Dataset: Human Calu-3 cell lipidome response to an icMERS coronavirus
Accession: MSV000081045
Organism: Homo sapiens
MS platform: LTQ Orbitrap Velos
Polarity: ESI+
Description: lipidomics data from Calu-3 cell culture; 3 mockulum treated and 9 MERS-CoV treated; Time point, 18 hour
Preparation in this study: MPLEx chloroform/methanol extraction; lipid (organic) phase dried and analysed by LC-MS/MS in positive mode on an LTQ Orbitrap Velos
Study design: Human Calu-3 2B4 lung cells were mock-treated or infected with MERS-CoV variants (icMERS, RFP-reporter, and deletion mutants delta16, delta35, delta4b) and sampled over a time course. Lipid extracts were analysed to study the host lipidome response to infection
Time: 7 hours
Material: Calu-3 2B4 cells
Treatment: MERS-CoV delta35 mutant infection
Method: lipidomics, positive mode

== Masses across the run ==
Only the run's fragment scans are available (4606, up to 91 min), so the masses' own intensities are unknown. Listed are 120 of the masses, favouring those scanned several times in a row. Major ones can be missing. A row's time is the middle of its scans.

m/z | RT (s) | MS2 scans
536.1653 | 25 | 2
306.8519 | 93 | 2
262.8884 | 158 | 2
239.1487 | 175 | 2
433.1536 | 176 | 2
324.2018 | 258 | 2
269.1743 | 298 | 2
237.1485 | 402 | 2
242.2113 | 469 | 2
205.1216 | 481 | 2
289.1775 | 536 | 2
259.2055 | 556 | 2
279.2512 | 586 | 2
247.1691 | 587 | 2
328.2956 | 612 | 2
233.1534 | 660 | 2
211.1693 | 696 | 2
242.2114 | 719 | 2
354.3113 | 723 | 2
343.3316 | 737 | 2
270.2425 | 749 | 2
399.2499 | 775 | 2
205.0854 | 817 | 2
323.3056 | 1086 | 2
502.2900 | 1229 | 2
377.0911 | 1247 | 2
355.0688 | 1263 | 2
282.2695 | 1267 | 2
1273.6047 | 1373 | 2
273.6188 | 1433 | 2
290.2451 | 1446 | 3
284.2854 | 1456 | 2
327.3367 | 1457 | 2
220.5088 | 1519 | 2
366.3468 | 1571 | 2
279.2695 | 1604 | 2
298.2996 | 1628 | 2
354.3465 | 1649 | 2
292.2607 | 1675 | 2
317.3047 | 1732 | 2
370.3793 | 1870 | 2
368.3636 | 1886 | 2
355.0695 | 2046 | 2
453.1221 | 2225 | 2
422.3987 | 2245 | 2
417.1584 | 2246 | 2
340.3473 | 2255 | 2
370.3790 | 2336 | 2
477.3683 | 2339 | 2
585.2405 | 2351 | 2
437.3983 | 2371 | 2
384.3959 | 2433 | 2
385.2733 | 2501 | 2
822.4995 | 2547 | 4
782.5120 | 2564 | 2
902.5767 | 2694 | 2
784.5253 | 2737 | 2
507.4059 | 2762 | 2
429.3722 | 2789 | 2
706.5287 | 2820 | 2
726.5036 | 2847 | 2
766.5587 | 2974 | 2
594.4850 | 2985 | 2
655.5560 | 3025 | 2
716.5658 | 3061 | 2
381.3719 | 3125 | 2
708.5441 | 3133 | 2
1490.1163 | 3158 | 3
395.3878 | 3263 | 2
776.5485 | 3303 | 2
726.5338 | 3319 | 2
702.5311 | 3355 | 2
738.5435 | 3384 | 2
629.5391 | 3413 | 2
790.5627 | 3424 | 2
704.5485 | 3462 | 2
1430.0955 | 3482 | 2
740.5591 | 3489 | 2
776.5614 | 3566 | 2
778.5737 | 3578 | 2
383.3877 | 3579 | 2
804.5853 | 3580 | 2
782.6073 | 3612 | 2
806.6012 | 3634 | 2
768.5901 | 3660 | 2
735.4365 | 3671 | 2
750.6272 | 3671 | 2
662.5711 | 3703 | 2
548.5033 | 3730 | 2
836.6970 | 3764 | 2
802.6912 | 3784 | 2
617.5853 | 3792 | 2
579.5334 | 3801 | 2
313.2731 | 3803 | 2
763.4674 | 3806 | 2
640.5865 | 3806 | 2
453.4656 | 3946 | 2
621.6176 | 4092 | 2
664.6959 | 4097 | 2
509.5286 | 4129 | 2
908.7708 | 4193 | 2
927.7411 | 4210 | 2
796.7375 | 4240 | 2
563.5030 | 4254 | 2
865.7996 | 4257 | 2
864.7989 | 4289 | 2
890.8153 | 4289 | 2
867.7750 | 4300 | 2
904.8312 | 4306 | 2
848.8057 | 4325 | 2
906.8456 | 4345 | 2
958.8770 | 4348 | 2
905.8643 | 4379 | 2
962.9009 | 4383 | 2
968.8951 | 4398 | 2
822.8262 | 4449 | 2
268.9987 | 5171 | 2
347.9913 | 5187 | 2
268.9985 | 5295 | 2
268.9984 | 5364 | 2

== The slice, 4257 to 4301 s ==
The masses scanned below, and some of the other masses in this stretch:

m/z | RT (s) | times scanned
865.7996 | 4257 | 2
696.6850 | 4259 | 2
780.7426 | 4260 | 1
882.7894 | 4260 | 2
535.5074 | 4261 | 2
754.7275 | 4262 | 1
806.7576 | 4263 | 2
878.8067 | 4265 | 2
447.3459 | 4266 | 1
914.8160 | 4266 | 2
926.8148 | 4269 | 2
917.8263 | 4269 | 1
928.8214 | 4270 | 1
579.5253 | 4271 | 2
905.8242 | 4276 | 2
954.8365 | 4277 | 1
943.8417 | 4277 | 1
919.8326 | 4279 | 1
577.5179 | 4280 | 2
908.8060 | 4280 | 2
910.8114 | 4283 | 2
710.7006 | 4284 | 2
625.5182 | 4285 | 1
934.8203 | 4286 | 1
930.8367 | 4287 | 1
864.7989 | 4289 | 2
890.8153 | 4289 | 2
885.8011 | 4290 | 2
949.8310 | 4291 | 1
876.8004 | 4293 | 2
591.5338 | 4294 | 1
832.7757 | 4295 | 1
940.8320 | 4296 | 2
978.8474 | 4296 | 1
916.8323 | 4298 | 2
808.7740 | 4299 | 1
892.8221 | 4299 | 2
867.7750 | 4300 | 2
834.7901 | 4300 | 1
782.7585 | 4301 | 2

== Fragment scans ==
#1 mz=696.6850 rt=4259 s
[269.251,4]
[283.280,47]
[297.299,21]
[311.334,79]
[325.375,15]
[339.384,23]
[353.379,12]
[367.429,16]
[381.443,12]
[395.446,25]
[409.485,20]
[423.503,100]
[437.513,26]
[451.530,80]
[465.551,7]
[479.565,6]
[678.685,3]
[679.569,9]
Tentative composition C44H90NO4+.

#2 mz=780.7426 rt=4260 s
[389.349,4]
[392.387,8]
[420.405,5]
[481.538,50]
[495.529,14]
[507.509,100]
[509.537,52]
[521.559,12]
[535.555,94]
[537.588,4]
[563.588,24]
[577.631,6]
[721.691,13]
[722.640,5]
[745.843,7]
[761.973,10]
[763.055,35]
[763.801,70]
Tentative composition C49H98NO5+.

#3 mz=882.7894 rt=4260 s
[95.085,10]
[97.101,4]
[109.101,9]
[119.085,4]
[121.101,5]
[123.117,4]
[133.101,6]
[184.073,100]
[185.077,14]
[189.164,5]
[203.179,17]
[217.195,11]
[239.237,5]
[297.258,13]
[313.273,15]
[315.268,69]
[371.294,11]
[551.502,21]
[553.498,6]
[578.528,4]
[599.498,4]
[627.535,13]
Fragments with one fitting formula: 133.101 C10H13+, 109.101 C8H13+, 95.085 C7H11+. No confident formula. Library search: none.

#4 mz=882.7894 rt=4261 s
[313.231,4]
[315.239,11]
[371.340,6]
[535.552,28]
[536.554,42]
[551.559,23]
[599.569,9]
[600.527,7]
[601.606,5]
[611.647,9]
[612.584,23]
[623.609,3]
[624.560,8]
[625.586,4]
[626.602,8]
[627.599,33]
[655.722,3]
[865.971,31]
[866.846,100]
Tentative composition C57H104NO5+. A better scan would help confirm this.

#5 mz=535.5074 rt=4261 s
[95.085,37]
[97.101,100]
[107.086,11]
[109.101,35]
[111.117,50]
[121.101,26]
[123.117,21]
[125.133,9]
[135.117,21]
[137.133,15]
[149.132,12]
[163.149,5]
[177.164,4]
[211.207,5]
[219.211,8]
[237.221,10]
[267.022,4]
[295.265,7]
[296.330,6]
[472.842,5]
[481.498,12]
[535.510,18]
Tentative composition C35H67O3+.
Assigned peaks: 95.085 C7H11+; 97.101 C7H13+; 107.086 C8H11+; 109.101 C8H13+; 111.117 C8H15+; 121.101 C9H13+; 123.117 C9H15+; 125.133 C9H17+; 135.117 C10H15+; 137.133 C10H17+; 149.132 C11H17+; 177.164 C13H21+; 219.211 C16H27+; 237.221 C16H29O+; 481.498 C32H65O2+ loss of C3H2O; 535.510 C35H67O3+ (precursor)

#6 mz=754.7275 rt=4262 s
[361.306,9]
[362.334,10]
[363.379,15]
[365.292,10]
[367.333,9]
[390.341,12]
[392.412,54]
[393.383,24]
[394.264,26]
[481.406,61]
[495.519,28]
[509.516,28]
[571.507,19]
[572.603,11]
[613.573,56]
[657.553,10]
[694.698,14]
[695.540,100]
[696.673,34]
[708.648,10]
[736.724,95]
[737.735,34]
Tentative composition C47H96NO5+.

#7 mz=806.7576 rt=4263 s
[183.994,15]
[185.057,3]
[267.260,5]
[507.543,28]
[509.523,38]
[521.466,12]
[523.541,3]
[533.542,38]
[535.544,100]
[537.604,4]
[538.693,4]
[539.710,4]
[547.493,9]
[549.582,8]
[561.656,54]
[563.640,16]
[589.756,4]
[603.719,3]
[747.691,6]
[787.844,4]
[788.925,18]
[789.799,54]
Tentative composition C51H100NO5+.

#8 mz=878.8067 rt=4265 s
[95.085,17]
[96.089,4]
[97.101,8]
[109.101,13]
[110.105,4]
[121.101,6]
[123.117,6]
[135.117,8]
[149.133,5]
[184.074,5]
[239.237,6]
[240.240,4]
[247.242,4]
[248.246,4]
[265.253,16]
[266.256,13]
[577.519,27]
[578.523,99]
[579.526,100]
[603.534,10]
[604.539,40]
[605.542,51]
Fragments with one fitting formula: 135.117 C10H15+, 123.117 C9H15+, 121.101 C9H13+, 109.101 C8H13+, 97.101 C7H13+, 95.085 C7H11+. No confident formula. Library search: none.

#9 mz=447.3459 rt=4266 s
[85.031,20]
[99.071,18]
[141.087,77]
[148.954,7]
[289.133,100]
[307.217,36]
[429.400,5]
Tentative composition C28H47O4+. A better scan would help confirm this. Much of the strong signal is not assigned to this ion.

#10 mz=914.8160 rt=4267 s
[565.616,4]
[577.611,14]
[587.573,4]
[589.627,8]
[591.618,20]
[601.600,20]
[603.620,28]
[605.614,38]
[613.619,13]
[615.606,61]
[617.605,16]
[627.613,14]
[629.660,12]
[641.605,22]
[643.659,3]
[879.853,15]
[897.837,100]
Tentative composition C58H108NO6+.

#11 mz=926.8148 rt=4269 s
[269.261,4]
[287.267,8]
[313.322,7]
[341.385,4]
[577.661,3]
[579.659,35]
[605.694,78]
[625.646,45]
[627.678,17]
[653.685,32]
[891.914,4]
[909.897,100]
Composition C59H108NO6+; not identified further. A better scan would help confirm this.

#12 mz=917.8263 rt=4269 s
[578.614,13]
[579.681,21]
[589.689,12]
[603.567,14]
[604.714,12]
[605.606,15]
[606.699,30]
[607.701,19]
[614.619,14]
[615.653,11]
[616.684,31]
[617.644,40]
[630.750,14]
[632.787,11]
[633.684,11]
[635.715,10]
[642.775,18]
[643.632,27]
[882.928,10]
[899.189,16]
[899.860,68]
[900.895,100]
Tentative composition C57H109N2O6+. A better scan would help confirm this.

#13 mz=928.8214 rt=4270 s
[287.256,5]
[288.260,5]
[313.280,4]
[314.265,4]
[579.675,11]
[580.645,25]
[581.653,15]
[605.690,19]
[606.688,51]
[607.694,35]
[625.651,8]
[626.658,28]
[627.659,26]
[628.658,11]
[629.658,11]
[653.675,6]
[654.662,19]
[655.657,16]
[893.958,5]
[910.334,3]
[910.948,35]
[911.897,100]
Composition C59H108NO6+; not identified further. What was isolated is the M+2 isotope of that ion.

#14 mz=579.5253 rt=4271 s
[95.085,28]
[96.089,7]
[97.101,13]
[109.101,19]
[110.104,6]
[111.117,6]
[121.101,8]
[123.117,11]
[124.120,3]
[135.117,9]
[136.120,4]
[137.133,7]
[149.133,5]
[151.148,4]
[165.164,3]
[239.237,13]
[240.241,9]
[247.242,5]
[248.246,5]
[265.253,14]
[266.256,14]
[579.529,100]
Fragments with one fitting formula: 165.164 C12H21+, 151.148 C11H19+, 149.133 C11H17+, 137.133 C10H17+, 135.117 C10H15+, 123.117 C9H15+, 121.101 C9H13+, 111.117 C8H15+, 109.101 C8H13+, 97.101 C7H13+, 95.085 C7H11+. No confident formula. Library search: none.

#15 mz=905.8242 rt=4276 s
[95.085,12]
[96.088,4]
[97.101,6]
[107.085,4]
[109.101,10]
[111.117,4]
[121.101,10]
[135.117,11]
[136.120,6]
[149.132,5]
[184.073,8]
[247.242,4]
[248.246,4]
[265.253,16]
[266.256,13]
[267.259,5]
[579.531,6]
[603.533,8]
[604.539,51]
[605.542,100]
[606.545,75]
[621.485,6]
Fragments with one fitting formula: 135.117 C10H15+, 121.101 C9H13+, 109.101 C8H13+, 97.101 C7H13+, 95.085 C7H11+. No confident formula. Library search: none.

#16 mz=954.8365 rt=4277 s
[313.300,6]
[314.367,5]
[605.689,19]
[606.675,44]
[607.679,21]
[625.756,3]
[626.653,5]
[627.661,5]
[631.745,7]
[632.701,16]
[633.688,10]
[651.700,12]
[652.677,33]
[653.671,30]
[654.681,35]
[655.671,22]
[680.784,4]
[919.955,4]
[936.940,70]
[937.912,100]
Tentative composition C61H110NO6+. What was isolated is the M+2 isotope of that ion.

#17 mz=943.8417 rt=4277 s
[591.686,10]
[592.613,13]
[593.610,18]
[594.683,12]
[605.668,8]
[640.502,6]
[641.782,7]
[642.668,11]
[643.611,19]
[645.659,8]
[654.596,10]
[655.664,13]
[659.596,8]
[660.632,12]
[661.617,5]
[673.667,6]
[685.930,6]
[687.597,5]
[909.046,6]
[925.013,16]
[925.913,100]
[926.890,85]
Composition C59H111N2O6+; not identified further. Another ion of the same compound would help confirm this.

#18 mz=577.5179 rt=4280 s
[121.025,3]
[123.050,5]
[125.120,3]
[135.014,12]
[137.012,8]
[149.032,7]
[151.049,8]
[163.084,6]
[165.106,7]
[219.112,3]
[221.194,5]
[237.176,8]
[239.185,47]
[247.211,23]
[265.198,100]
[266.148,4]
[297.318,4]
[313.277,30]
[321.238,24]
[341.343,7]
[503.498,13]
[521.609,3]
Composition C37H69O4+; not identified further. A better scan would help confirm this.

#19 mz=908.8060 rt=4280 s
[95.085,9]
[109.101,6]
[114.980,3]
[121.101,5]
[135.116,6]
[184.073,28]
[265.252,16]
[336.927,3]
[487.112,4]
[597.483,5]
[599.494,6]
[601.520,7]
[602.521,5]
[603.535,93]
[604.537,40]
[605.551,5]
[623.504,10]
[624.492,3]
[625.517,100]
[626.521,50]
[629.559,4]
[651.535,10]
Tentative composition C59H106NO5+. Another ion of the same compound would help confirm this.
Assigned peaks: 95.085 C7H11+; 109.101 C8H13+; 121.101 C9H13+; 135.116 C10H15+; 265.252 C18H33O+; 601.520 C39H69O4+; 603.535 C39H71O4+; 605.551 C39H73O4+; 623.504 C41H67O4+; 625.517 C41H69O4+; 651.535 C43H71O4+

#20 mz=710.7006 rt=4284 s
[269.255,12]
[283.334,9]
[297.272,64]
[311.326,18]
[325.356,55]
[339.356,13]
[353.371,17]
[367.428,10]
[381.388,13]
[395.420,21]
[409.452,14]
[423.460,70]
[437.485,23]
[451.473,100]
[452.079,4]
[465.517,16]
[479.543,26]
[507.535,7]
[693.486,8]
Tentative composition C45H92NO4+. Much of the strong signal is not assigned to this ion.

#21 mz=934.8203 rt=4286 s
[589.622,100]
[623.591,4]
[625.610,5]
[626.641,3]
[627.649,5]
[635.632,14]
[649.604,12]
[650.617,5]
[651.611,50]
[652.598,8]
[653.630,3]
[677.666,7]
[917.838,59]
Tentative composition C61H108NO5+. A better scan would help confirm this.

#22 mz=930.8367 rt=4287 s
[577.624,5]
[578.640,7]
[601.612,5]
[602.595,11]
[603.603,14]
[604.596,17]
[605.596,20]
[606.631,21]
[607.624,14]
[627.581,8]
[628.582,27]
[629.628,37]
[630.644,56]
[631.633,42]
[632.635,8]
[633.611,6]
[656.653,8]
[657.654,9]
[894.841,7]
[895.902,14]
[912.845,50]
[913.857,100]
Composition C59H110NO6+; not identified further. What was isolated is the M+2 isotope of that ion.

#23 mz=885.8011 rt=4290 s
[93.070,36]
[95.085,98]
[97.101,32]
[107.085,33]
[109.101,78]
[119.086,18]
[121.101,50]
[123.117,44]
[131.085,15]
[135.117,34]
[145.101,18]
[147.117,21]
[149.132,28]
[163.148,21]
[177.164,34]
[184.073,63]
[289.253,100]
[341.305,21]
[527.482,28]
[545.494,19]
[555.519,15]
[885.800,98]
Fragments with one fitting formula: 163.148 C12H19+, 149.132 C11H17+, 147.117 C11H15+, 145.101 C11H13+, 135.117 C10H15+, 131.085 C10H11+, 123.117 C9H15+, 121.101 C9H13+, 119.086 C9H11+, 109.101 C8H13+, 107.085 C8H11+, 97.101 C7H13+, 95.085 C7H11+, 93.070 C7H9+. No confident formula. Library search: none.

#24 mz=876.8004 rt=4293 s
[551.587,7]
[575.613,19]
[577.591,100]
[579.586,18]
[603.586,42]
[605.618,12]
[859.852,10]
Tentative composition C55H106NO6+.
Assigned peaks: 575.613 C40H79O+; 577.591 C39H77O2+

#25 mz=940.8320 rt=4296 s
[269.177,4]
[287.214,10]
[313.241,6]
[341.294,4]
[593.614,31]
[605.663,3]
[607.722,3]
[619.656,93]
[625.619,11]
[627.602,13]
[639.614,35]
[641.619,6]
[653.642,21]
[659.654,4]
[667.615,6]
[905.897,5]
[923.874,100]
Tentative composition C60H110NO6+.

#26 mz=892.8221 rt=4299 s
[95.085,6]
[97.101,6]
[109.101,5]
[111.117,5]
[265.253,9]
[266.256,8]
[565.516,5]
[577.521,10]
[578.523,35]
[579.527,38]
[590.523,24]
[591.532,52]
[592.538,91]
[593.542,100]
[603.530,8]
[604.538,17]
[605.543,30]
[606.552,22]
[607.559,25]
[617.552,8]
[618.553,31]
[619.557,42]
Composition C56H108NO6+; not identified further. What was isolated is the M+2 isotope of that ion.

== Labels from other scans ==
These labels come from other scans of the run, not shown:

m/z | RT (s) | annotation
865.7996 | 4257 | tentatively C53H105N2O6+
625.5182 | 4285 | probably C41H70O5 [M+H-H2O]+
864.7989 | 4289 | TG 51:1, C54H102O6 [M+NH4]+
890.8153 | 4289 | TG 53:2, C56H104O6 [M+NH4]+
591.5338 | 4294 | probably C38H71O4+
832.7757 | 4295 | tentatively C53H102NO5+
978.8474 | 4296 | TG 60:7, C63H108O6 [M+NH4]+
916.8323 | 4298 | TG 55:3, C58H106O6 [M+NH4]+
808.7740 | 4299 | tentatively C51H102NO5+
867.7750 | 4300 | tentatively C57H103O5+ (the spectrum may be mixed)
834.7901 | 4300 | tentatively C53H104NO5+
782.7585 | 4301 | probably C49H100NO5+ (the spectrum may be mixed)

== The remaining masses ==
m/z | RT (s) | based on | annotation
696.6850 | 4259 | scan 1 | tentatively C44H90NO4+
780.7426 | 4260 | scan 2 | tentatively C49H98NO5+
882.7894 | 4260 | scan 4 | tentatively C57H104NO5+
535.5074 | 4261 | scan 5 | tentatively C35H67O3+
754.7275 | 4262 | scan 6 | tentatively C47H96NO5+
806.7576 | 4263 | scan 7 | tentatively C51H100NO5+
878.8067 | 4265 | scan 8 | unknown
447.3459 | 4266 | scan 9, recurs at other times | tentatively C28H47O4+ (the spectrum may be mixed) (perhaps background, or a peak's tail)
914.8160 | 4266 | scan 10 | tentatively C58H108NO6+
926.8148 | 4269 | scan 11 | probably C59H108NO6+
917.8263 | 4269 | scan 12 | tentatively C57H109N2O6+
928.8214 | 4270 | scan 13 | perhaps an isotope peak of C59H108NO6+
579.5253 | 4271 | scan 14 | unknown
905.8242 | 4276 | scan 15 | unknown
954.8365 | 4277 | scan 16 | perhaps an isotope peak of C61H110NO6+
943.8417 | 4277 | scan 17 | probably C59H111N2O6+
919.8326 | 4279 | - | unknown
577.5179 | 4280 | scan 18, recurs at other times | probably C37H69O4+ (perhaps background, or a peak's tail)
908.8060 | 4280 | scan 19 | tentatively C59H106NO5+
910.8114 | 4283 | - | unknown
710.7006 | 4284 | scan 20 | tentatively C45H92NO4+ (the spectrum may be mixed)
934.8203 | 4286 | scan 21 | tentatively C61H108NO5+
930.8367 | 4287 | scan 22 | perhaps an isotope peak of C59H110NO6+
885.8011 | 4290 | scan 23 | unknown
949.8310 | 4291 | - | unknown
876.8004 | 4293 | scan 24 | tentatively C55H106NO6+
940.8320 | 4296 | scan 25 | tentatively C60H110NO6+
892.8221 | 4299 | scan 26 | perhaps an isotope peak of C56H108NO6+